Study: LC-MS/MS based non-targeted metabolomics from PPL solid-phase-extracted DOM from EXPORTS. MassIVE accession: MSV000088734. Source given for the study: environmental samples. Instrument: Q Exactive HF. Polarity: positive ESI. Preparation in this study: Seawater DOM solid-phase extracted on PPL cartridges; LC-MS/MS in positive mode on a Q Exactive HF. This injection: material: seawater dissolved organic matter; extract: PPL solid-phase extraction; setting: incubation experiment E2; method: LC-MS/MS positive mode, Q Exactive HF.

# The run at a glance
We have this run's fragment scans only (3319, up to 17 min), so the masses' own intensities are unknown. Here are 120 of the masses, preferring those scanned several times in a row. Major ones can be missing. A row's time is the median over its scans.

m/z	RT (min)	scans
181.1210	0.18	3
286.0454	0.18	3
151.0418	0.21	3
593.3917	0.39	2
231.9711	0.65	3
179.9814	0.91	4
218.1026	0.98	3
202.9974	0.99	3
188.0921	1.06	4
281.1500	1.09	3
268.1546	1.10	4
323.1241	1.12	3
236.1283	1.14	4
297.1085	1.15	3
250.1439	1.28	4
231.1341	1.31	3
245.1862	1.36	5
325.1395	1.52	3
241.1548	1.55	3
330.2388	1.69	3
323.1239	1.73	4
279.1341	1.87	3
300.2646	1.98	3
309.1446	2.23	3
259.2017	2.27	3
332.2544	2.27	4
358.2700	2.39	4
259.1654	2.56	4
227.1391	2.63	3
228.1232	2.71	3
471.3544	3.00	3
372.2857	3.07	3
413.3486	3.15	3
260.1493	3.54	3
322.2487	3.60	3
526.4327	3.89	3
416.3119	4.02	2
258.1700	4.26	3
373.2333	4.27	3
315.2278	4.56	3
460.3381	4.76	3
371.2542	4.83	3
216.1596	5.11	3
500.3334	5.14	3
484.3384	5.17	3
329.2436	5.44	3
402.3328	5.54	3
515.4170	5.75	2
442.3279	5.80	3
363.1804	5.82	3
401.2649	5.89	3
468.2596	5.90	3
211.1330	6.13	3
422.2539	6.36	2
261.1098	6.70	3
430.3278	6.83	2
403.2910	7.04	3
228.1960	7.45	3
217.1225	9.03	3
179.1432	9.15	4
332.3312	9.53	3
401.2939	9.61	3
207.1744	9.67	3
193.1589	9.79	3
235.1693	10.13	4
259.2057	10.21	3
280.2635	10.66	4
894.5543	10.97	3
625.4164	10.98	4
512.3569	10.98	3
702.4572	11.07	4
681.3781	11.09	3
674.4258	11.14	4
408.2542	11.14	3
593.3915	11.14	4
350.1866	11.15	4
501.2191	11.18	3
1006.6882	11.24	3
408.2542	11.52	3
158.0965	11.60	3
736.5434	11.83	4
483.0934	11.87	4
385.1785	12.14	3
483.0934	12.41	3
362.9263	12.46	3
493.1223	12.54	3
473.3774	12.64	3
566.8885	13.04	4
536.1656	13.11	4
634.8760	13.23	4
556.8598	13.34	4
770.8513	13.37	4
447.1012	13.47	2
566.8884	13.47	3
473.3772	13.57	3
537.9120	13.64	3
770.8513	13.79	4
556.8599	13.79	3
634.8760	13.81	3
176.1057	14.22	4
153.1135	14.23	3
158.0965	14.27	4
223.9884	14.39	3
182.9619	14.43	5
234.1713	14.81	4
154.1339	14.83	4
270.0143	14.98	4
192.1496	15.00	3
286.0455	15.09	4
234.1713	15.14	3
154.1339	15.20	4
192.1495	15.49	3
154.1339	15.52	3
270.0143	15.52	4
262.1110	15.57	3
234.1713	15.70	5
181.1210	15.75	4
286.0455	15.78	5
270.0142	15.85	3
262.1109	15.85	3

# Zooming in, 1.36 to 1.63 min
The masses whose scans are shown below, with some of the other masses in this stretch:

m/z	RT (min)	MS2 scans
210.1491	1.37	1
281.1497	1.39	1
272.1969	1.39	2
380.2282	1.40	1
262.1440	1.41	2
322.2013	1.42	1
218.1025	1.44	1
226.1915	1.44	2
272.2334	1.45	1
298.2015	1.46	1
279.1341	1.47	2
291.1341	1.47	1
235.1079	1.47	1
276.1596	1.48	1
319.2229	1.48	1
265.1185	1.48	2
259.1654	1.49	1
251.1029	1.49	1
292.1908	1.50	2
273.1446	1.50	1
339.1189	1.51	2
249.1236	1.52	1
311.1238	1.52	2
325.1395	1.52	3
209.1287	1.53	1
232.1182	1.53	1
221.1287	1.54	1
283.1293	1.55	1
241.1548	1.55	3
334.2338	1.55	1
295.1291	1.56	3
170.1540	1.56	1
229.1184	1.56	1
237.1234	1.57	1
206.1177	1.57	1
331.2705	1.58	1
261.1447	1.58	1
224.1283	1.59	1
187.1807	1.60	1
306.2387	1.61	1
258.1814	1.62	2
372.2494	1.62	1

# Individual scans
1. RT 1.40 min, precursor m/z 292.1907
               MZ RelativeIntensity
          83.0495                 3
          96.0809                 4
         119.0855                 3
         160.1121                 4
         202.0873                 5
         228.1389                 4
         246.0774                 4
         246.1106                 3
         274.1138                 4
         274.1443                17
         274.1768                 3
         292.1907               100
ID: Ion formula probably C17H26NO3+.

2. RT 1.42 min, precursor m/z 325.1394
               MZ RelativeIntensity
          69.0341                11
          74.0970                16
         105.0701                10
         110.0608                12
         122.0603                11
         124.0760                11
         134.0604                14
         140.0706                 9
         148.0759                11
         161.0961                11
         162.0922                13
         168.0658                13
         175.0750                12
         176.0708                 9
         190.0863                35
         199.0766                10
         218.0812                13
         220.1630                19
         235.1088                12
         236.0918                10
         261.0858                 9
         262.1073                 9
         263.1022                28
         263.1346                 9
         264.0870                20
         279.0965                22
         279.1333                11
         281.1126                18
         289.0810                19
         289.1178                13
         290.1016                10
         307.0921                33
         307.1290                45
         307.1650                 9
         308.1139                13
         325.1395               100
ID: Ion formula probably C15H21N2O6+. (p = 0.90).
Peak formulas, by exact mass:
m/z 325.1395 precursor
m/z 308.1139 C15H18NO6+ (NH3 lost)
m/z 307.1290 C15H19N2O5+ (H2O lost)
m/z 264.0870 C13H14NO5+ (C2H7NO lost)
m/z 262.1073 C14H16NO4+ (CH5NO2 lost)
m/z 236.0918 C12H14NO4+ (C3H7NO2 lost)
m/z 235.1088 C12H15N2O3+ (C3H6O3 lost)
m/z 218.0812 C12H12NO3+
m/z 199.0766 C13H11O2+
m/z 190.0863 C11H12NO2+
m/z 176.0708 C10H10NO2+
m/z 175.0750 C11H11O2+
m/z 168.0658 C8H10NO3+
m/z 162.0922 C10H12NO+
m/z 161.0961 C11H13O+
m/z 148.0759 C9H10NO+
m/z 140.0706 C7H10NO2+
m/z 134.0604 C8H8NO+
m/z 124.0760 C7H10NO+
m/z 122.0603 C7H8NO+
m/z 110.0608 C6H8NO+
m/z 105.0701 C8H9+
m/z 74.0970 C4H12N+
m/z 69.0341 C4H5O+

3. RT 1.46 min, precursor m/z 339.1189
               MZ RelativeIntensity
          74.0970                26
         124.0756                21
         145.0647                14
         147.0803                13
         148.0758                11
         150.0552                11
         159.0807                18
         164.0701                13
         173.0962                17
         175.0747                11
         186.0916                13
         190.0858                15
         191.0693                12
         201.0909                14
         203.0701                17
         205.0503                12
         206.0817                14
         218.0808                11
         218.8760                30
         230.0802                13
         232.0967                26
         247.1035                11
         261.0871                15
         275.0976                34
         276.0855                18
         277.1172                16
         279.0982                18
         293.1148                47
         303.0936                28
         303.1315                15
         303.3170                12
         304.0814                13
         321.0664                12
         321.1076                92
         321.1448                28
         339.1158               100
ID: Losses from the precursor: CH2O2 to 293.1148, C2H4O2 to 279.0982. Fragments with one fitting formula: 173.0962 C12H13O+, 148.0758 C9H10NO+, 124.0756 C7H10NO+, 74.0970 C4H12N+.

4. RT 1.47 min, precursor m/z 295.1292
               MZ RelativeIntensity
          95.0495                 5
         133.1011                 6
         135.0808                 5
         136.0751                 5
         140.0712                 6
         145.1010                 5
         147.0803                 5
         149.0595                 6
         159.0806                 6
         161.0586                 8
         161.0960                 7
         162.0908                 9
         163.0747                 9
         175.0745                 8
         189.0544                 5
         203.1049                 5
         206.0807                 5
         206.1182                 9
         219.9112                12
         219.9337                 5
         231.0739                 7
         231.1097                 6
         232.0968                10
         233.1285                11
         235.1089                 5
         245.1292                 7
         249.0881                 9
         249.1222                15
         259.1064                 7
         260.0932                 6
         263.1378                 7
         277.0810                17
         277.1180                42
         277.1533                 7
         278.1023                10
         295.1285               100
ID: Ion C14H19N2O5+, likely [M+H]+ of C14H18N2O5; structure open.

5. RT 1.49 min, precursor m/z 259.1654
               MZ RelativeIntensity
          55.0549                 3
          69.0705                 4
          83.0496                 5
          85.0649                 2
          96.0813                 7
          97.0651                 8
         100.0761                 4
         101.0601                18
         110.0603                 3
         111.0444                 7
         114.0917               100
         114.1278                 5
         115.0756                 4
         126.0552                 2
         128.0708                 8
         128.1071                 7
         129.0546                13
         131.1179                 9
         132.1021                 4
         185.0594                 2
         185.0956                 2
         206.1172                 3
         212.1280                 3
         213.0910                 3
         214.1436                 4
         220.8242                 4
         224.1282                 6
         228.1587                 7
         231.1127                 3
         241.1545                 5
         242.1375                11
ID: Ion C12H23N2O4+, likely [M+H]+ of C12H22N2O4; structure open. (p = 0.86).
Peak formulas, by exact mass:
m/z 241.1545 C12H21N2O3+ (H2O lost)
m/z 224.1282 C12H18NO3+ (H2O + NH3 lost)
m/z 214.1436 C11H20NO3+ (CH3NO lost)
m/z 132.1021 C6H14NO2+
m/z 131.1179 C6H15N2O+
m/z 129.0546 C6H9O3+
m/z 128.1071 C7H14NO+
m/z 128.0708 C6H10NO2+
m/z 114.1278 C7H16N+
m/z 114.0917 C6H12NO+
m/z 111.0444 C6H7O2+
m/z 101.0601 C5H9O2+
m/z 100.0761 C5H10NO+
m/z 97.0651 C6H9O+
m/z 96.0813 C6H10N+
m/z 83.0496 C5H7O+
m/z 69.0705 C5H9+

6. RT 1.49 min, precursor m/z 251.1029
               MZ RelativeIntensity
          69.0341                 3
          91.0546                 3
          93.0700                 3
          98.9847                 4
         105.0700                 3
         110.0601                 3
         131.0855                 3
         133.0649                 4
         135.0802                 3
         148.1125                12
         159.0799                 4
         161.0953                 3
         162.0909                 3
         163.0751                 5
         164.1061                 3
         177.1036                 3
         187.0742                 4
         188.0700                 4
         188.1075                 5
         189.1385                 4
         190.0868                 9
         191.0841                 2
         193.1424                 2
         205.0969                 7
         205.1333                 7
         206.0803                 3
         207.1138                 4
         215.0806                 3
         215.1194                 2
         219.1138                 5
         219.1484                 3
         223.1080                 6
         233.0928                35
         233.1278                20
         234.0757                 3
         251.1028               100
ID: Composition C12H15N2O4+; not identified further. (p = 0.98).
Peak formulas, by exact mass:
m/z 251.1028 precursor
m/z 233.0928 C12H13N2O3+ (H2O lost)
m/z 223.1080 C11H15N2O3+ (CO lost)
m/z 207.1138 C11H15N2O2+ (CO2 lost)
m/z 205.0969 C11H13N2O2+ (CH2O2 lost)
m/z 190.0868 C11H12NO2+ (CH3NO2 lost)
m/z 177.1036 C10H13N2O+ (C2H2O3 lost)
m/z 163.0751 C10H11O2+ (C2H4N2O2 lost)
m/z 162.0909 C10H12NO+ (C2H3NO3 lost)
m/z 148.1125 C10H14N+
m/z 135.0802 C9H11O+
m/z 133.0649 C9H9O+
m/z 131.0855 C10H11+
m/z 110.0601 C6H8NO+
m/z 105.0700 C8H9+
m/z 93.0700 C7H9+
m/z 91.0546 C7H7+
m/z 69.0341 C4H5O+

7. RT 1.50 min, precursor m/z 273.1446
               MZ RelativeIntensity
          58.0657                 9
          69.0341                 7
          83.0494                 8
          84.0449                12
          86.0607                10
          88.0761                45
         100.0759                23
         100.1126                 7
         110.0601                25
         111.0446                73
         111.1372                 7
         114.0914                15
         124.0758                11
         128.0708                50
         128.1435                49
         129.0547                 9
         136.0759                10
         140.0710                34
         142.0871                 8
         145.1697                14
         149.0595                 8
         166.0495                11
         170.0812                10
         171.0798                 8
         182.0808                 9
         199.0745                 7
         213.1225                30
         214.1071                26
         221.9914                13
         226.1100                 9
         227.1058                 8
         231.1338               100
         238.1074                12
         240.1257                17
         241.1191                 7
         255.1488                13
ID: Composition C12H21N2O5+; not identified further. (p = 0.99).
Peak formulas, by exact mass:
m/z 241.1191 C11H17N2O4+ (CH4O lost)
m/z 238.1074 C12H16NO4+ (H2O + NH3 lost)
m/z 231.1338 C10H19N2O4+ (C2H2O lost)
m/z 214.1071 C10H16NO4+ (C2H5NO lost)
m/z 182.0808 C9H12NO3+ (C3H9NO2 lost)
m/z 170.0812 C8H12NO3+
m/z 149.0595 C9H9O2+
m/z 142.0871 C7H12NO2+
m/z 140.0710 C7H10NO2+
m/z 136.0759 C8H10NO+
m/z 129.0547 C6H9O3+
m/z 128.1435 C8H18N+
m/z 128.0708 C6H10NO2+
m/z 124.0758 C7H10NO+
m/z 114.0914 C6H12NO+
m/z 111.0446 C6H7O2+
m/z 110.0601 C6H8NO+
m/z 100.1126 C6H14N+
m/z 100.0759 C5H10NO+
m/z 88.0761 C4H10NO+
m/z 86.0607 C4H8NO+
m/z 84.0449 C4H6NO+
m/z 83.0494 C5H7O+
m/z 69.0341 C4H5O+
m/z 58.0657 C3H8N+

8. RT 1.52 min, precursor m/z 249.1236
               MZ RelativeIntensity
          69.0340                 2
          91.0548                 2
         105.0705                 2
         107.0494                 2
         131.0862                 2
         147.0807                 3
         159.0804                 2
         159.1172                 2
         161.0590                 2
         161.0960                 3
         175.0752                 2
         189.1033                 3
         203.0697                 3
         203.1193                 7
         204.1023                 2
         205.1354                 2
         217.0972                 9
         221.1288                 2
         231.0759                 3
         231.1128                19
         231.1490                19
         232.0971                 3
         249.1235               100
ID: Ion formula probably C13H17N2O3+. (p = 0.60).
Peak formulas, by exact mass:
m/z 249.1235 precursor
m/z 232.0971 C13H14NO3+ (NH3 lost)
m/z 231.1128 C13H15N2O2+ (H2O lost)
m/z 221.1288 C12H17N2O2+ (CO lost)
m/z 217.0972 C12H13N2O2+ (CH4O lost)
m/z 204.1023 C12H14NO2+ (CH3NO lost)
m/z 203.1193 C12H15N2O+ (CH2O2 lost)
m/z 189.1033 C11H13N2O+ (C2H4O2 lost)
m/z 175.0752 C11H11O2+ (C2H6N2O lost)
m/z 161.0960 C11H13O+ (C2H4N2O2 lost)
m/z 159.1172 C12H15+ (CH2N2O3 lost)
m/z 159.0804 C11H11O+ (C2H6N2O2 lost)
m/z 147.0807 C10H11O+
m/z 131.0862 C10H11+
m/z 107.0494 C7H7O+
m/z 105.0705 C8H9+
m/z 91.0548 C7H7+
m/z 69.0340 C4H5O+

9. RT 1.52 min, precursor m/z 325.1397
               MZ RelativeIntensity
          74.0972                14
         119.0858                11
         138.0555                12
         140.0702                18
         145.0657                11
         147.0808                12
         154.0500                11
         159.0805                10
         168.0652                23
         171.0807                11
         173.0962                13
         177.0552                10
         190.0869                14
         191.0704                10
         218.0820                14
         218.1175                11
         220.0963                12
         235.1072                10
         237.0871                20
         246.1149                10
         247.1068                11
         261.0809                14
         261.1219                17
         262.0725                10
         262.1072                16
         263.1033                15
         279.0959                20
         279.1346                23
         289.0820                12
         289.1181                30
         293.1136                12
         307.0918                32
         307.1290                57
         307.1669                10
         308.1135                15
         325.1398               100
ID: Ion C15H21N2O6+, likely [M+H]+ of C15H20N2O6; structure open. (p = 0.71).
Peak formulas, by exact mass:
m/z 325.1398 precursor
m/z 308.1135 C15H18NO6+ (NH3 lost)
m/z 307.1290 C15H19N2O5+ (H2O lost)
m/z 293.1136 C14H17N2O5+ (CH4O lost)
m/z 279.1346 C14H19N2O4+ (CH2O2 lost)
m/z 263.1033 C13H15N2O4+ (C2H6O2 lost)
m/z 262.0725 C13H12NO5+
m/z 237.0871 C11H13N2O4+ (C4H8O2 lost)
m/z 218.1175 C13H16NO2+
m/z 218.0820 C12H12NO3+
m/z 191.0704 C11H11O3+
m/z 190.0869 C11H12NO2+
m/z 177.0552 C10H9O3+
m/z 173.0962 C12H13O+
m/z 171.0807 C12H11O+
m/z 168.0652 C8H10NO3+
m/z 159.0805 C11H11O+
m/z 154.0500 C7H8NO3+
m/z 147.0808 C10H11O+
m/z 145.0657 C10H9O+
m/z 140.0702 C7H10NO2+
m/z 138.0555 C7H8NO2+
m/z 119.0858 C9H11+
m/z 74.0972 C4H12N+

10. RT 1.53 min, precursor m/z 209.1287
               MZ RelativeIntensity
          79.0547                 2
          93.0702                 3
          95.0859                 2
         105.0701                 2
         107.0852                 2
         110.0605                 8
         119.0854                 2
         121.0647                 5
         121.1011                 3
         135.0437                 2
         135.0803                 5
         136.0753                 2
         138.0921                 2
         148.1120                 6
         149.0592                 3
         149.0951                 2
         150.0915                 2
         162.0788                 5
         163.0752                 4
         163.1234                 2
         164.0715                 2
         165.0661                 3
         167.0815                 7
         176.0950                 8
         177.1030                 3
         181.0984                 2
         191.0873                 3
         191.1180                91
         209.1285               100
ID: Composition C11H17N2O2+; not identified further. (p = 0.99).
Peak formulas, by exact mass:
m/z 209.1285 precursor
m/z 191.1180 C11H15N2O+ (H2O lost)
m/z 167.0815 C8H11N2O2+ (C3H6 lost)
m/z 163.0752 C10H11O2+ (CH6N2 lost)
m/z 148.1120 C10H14N+ (CH3NO2 lost)
m/z 135.0803 C9H11O+ (C2H6N2O lost)
m/z 121.0647 C8H9O+ (C3H8N2O lost)
m/z 110.0605 C6H8NO+ (C5H9NO lost)

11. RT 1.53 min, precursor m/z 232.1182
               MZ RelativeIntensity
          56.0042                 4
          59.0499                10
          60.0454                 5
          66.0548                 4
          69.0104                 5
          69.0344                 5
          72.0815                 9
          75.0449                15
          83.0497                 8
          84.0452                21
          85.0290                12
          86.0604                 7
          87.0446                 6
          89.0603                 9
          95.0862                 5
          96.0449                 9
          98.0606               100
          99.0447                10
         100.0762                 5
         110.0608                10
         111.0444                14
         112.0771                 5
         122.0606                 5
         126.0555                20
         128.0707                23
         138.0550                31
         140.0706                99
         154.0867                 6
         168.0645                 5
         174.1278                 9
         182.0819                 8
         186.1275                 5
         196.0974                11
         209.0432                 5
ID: Composition C10H18NO5+; not identified further. (p = 0.99).
Peak formulas, by exact mass:
m/z 196.0974 C10H14NO3+ (2 H2O lost)
m/z 182.0819 C9H12NO3+
m/z 154.0867 C8H12NO2+ (C2H6O3 lost)
m/z 140.0706 C7H10NO2+ (C3H8O3 lost)
m/z 138.0550 C7H8NO2+
m/z 128.0707 C6H10NO2+
m/z 126.0555 C6H8NO2+
m/z 122.0606 C7H8NO+
m/z 111.0444 C6H7O2+
m/z 110.0608 C6H8NO+
m/z 100.0762 C5H10NO+
m/z 99.0447 C5H7O2+
m/z 98.0606 C5H8NO+
m/z 96.0449 C5H6NO+
m/z 95.0862 C7H11+
m/z 89.0603 C4H9O2+
m/z 87.0446 C4H7O2+
m/z 86.0604 C4H8NO+
m/z 85.0290 C4H5O2+
m/z 84.0452 C4H6NO+
m/z 83.0497 C5H7O+
m/z 75.0449 C3H7O2+
m/z 72.0815 C4H10N+
m/z 69.0344 C4H5O+
m/z 60.0454 C2H6NO+
m/z 59.0499 C3H7O+

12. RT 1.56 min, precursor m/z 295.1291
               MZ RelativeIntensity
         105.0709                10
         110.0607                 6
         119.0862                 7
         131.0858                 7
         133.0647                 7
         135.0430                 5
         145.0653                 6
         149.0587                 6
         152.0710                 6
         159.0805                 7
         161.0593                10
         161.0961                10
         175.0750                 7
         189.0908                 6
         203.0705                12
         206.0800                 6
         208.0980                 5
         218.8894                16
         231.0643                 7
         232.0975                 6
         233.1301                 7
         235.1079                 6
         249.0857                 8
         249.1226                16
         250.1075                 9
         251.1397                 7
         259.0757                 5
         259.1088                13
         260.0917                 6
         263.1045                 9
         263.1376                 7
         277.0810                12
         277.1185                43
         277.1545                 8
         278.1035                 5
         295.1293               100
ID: Ion C14H19N2O5+, likely [M+H]+ of C14H18N2O5; structure open. (p = 0.86).
Peak formulas, by exact mass:
m/z 295.1293 precursor
m/z 278.1035 C14H16NO5+ (NH3 lost)
m/z 277.1185 C14H17N2O4+ (H2O lost)
m/z 260.0917 C14H14NO4+ (H2O + NH3 lost)
m/z 259.1088 C14H15N2O3+ (2 H2O lost)
m/z 251.1397 C13H19N2O3+ (CO2 lost)
m/z 250.1075 C13H16NO4+ (CH3NO lost)
m/z 235.1079 C12H15N2O3+ (C2H4O2 lost)
m/z 233.1301 C13H17N2O2+ (CH2O3 lost)
m/z 232.0975 C13H14NO3+ (CH5NO2 lost)
m/z 208.0980 C11H14NO3+ (C3H5NO2 lost)
m/z 203.0705 C12H11O3+ (C2H8N2O2 lost)
m/z 189.0908 C12H13O2+
m/z 175.0750 C11H11O2+
m/z 161.0961 C11H13O+
m/z 161.0593 C10H9O2+
m/z 159.0805 C11H11O+
m/z 152.0710 C8H10NO2+
m/z 145.0653 C10H9O+
m/z 133.0647 C9H9O+
m/z 131.0858 C10H11+
m/z 119.0862 C9H11+
m/z 110.0607 C6H8NO+
m/z 105.0709 C8H9+

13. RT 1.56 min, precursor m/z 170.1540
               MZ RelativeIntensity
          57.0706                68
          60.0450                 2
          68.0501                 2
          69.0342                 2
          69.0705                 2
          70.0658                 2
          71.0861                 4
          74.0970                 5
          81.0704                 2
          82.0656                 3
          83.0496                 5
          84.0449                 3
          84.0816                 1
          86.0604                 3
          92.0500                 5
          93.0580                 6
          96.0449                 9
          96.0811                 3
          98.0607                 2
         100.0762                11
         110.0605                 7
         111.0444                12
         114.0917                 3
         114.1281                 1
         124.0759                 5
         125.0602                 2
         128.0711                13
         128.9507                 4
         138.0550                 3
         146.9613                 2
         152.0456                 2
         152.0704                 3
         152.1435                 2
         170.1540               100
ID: Composition C10H20NO+; not identified further. (p = 0.99).
Peak formulas, by exact mass:
m/z 170.1540 precursor
m/z 114.0917 C6H12NO+ (C4H8 lost)
m/z 100.0762 C5H10NO+ (C5H10 lost)
m/z 86.0604 C4H8NO+ (C6H12 lost)
m/z 84.0449 C4H6NO+ (C6H14 lost)
m/z 83.0496 C5H7O+ (C5H13N lost)
m/z 82.0656 C5H8N+ (C5H12O lost)
m/z 74.0970 C4H12N+ (C6H8O lost)
m/z 71.0861 C5H11+ (C5H9NO lost)
m/z 57.0706 C4H9+

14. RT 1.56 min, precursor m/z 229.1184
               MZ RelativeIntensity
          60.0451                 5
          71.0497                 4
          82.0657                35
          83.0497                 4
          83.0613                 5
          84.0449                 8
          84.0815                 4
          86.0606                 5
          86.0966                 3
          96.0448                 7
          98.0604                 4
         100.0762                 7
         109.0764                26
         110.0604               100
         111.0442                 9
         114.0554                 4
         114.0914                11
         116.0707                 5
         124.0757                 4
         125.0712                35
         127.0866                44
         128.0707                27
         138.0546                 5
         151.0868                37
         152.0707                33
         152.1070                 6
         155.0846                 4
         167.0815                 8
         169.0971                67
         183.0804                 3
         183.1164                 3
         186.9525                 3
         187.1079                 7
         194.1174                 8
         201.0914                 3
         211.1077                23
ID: Composition C10H17N2O4+; not identified further. (p = 1.00).
Peak formulas, by exact mass:
m/z 211.1077 C10H15N2O3+ (H2O lost)
m/z 187.1079 C8H15N2O3+ (C2H2O lost)
m/z 169.0971 C8H13N2O2+ (C2H4O2 lost)
m/z 167.0815 C8H11N2O2+ (C2H6O2 lost)
m/z 152.1070 C9H14NO+ (CH3NO3 lost)
m/z 152.0707 C8H10NO2+ (C2H7NO2 lost)
m/z 151.0868 C8H11N2O+ (C2H6O3 lost)
m/z 138.0546 C7H8NO2+ (C3H9NO2 lost)
m/z 128.0707 C6H10NO2+
m/z 127.0866 C6H11N2O+
m/z 125.0712 C6H9N2O+
m/z 116.0707 C5H10NO2+
m/z 114.0914 C6H12NO+
m/z 111.0442 C6H7O2+
m/z 110.0604 C6H8NO+
m/z 109.0764 C6H9N2+
m/z 100.0762 C5H10NO+
m/z 98.0604 C5H8NO+
m/z 96.0448 C5H6NO+
m/z 86.0606 C4H8NO+
m/z 84.0449 C4H6NO+
m/z 83.0613 C4H7N2+
m/z 82.0657 C5H8N+
m/z 71.0497 C4H7O+
m/z 60.0451 C2H6NO+
Chance of each structure for C10H18N2O5 [M+H-H2O]+:
0.05 CC(=O)NC1C(O)OC(C)C(O)C1NC(C)=O
0.05 2,4-diacetamido-2,4,6-trideoxy-altrose, CC(=O)NC1C(C)OC(O)C(NC(C)=O)C1O
0.90 none of these

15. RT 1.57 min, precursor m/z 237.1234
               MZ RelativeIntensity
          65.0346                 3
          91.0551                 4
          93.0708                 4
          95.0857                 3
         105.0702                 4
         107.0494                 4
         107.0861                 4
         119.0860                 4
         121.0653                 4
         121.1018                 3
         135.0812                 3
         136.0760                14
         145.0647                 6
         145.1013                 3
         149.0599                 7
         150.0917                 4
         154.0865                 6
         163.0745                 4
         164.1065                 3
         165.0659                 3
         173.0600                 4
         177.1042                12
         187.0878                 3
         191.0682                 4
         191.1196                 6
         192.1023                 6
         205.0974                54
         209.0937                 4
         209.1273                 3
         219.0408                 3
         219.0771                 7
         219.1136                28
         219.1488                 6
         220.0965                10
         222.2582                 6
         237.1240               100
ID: Composition C12H17N2O3+; not identified further. (p = 0.96).
Peak formulas, by exact mass:
m/z 237.1240 precursor
m/z 220.0965 C12H14NO3+ (NH3 lost)
m/z 219.1136 C12H15N2O2+ (H2O lost)
m/z 209.0937 C10H13N2O3+ (C2H4 lost)
m/z 205.0974 C11H13N2O2+ (CH4O lost)
m/z 192.1023 C11H14NO2+ (CH3NO lost)
m/z 187.0878 C11H11N2O+
m/z 173.0600 C11H9O2+
m/z 165.0659 C8H9N2O2+ (C4H8O lost)
m/z 154.0865 C8H12NO2+ (C4H5NO lost)
m/z 150.0917 C9H12NO+ (C3H5NO2 lost)
m/z 149.0599 C9H9O2+ (C3H8N2O lost)
m/z 145.1013 C11H13+ (CH4N2O3 lost)
m/z 145.0647 C10H9O+ (C2H8N2O2 lost)
m/z 136.0760 C8H10NO+
m/z 135.0812 C9H11O+
m/z 121.1018 C9H13+
m/z 121.0653 C8H9O+
m/z 119.0860 C9H11+
m/z 107.0861 C8H11+
m/z 107.0494 C7H7O+
m/z 105.0702 C8H9+
m/z 95.0857 C7H11+
m/z 93.0708 C7H9+
m/z 91.0551 C7H7+

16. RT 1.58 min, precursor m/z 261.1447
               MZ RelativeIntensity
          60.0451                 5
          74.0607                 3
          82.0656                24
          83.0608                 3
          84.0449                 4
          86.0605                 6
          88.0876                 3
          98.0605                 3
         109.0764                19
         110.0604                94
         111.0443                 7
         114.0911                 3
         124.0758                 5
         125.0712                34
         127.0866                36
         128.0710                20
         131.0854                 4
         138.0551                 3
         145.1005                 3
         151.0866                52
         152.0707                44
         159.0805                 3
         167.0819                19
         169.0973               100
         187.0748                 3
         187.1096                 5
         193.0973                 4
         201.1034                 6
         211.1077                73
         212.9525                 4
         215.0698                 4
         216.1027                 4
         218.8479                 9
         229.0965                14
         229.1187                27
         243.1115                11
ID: Ion C11H21N2O5+, likely [M+H]+ of C11H20N2O5; structure open. (p = 0.99). Class: Organooxygen compounds.
Peak formulas, by exact mass:
m/z 243.1115 C11H17NO5+•
m/z 229.1187 C10H17N2O4+ (CH4O lost)
m/z 211.1077 C10H15N2O3+
m/z 193.0973 C10H13N2O2+
m/z 169.0973 C8H13N2O2+ (C3H8O3 lost)
m/z 167.0819 C8H11N2O2+
m/z 152.0707 C8H10NO2+
m/z 151.0866 C8H11N2O+
m/z 131.0854 C10H11+
m/z 128.0710 C6H10NO2+
m/z 127.0866 C6H11N2O+
m/z 125.0712 C6H9N2O+
m/z 124.0758 C7H10NO+
m/z 111.0443 C6H7O2+
m/z 110.0604 C6H8NO+
m/z 109.0764 C6H9N2+
m/z 86.0605 C4H8NO+
m/z 82.0656 C5H8N+
m/z 60.0451 C2H6NO+

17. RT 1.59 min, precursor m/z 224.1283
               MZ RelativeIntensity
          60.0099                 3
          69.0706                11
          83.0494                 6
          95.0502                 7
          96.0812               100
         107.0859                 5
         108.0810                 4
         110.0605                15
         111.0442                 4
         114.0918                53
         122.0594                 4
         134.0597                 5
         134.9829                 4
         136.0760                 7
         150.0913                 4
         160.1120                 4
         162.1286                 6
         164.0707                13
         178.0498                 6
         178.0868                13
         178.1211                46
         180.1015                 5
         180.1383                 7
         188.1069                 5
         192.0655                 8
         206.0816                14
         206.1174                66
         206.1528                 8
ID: Composition C12H18NO3+; not identified further. (p = 1.00).
Peak formulas, by exact mass:
m/z 206.1174 C12H16NO2+ (H2O lost)
m/z 188.1069 C12H14NO+ (2 H2O lost)
m/z 180.1383 C11H18NO+ (CO2 lost)
m/z 180.1015 C10H14NO2+ (C2H4O lost)
m/z 178.0868 C10H12NO2+ (C2H6O lost)
m/z 164.0707 C9H10NO2+ (C3H8O lost)
m/z 162.1286 C11H16N+ (CH2O3 lost)
m/z 160.1120 C11H14N+ (CH2O2 + H2O lost)
m/z 136.0760 C8H10NO+ (C4H8O2 lost)
m/z 134.0597 C8H8NO+ (C4H10O2 lost)
m/z 114.0918 C6H12NO+
m/z 111.0442 C6H7O2+
m/z 110.0605 C6H8NO+
m/z 108.0810 C7H10N+
m/z 107.0859 C8H11+
m/z 96.0812 C6H10N+
m/z 95.0502 C6H7O+
m/z 83.0494 C5H7O+
m/z 69.0706 C5H9+

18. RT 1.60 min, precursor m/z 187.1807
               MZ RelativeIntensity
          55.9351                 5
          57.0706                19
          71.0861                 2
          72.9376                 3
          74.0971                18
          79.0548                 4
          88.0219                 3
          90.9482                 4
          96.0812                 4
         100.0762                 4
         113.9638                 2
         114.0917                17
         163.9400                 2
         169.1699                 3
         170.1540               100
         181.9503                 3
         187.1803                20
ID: Ion C10H23N2O+, likely [M+H]+ of C10H22N2O; structure open. (p = 0.97).
Peak formulas, by exact mass:
m/z 187.1803 precursor
m/z 170.1540 C10H20NO+ (NH3 lost)
m/z 114.0917 C6H12NO+ (C4H11N lost)
m/z 100.0762 C5H10NO+ (C5H13N lost)
m/z 74.0971 C4H12N+
m/z 57.0706 C4H9+

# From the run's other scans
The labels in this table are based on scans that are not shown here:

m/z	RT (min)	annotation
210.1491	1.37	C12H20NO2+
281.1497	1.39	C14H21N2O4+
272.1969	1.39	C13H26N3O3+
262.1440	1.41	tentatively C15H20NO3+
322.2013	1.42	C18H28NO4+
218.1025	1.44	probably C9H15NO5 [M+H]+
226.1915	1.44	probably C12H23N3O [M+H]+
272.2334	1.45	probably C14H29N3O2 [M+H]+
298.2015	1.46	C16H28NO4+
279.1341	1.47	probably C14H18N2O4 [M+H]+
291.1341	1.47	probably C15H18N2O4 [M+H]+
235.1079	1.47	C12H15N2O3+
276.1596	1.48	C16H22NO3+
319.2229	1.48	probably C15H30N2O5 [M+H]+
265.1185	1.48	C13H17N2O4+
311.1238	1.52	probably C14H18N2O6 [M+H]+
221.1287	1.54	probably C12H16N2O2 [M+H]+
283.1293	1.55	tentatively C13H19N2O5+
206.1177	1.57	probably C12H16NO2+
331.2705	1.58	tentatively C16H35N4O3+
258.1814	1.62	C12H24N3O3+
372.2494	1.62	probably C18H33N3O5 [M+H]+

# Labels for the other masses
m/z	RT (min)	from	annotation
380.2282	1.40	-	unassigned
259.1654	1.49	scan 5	probably C12H22N2O4 [M+H]+
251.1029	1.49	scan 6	C12H15N2O4+
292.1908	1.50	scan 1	tentatively C17H26NO3+
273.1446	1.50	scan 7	C12H21N2O5+
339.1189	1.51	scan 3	unassigned
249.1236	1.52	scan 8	tentatively C13H17N2O3+
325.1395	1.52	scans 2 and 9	probably C15H20N2O6 [M+H]+
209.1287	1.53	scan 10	C11H17N2O2+
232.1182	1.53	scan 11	C10H18NO5+
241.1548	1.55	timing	probably [M+H-H2O]+ of the molecule that gives 259.1654 (C12H22N2O4)
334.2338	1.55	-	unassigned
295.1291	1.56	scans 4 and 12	probably C14H18N2O5 [M+H]+
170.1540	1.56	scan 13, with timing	probably [M+H-NH3]+ of the molecule that gives 187.1807 (C10H22N2O)
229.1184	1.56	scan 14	C10H17N2O4+
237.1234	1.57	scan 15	C12H17N2O3+
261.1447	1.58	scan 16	probably C11H20N2O5 [M+H]+
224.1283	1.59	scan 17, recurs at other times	C12H18NO3+ (perhaps background, or a peak's tail)
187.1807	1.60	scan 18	probably C10H22N2O [M+H]+
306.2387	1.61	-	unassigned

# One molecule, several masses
- At 1.49 min, 2 masses probably come from one molecule, C12H22N2O4: 259.1654 [M+H]+ and 241.1548 [M+H-H2O]+.
- At 1.60 min, 2 masses probably come from one molecule, C10H22N2O: 187.1807 [M+H]+ and 170.1540 [M+H-NH3]+.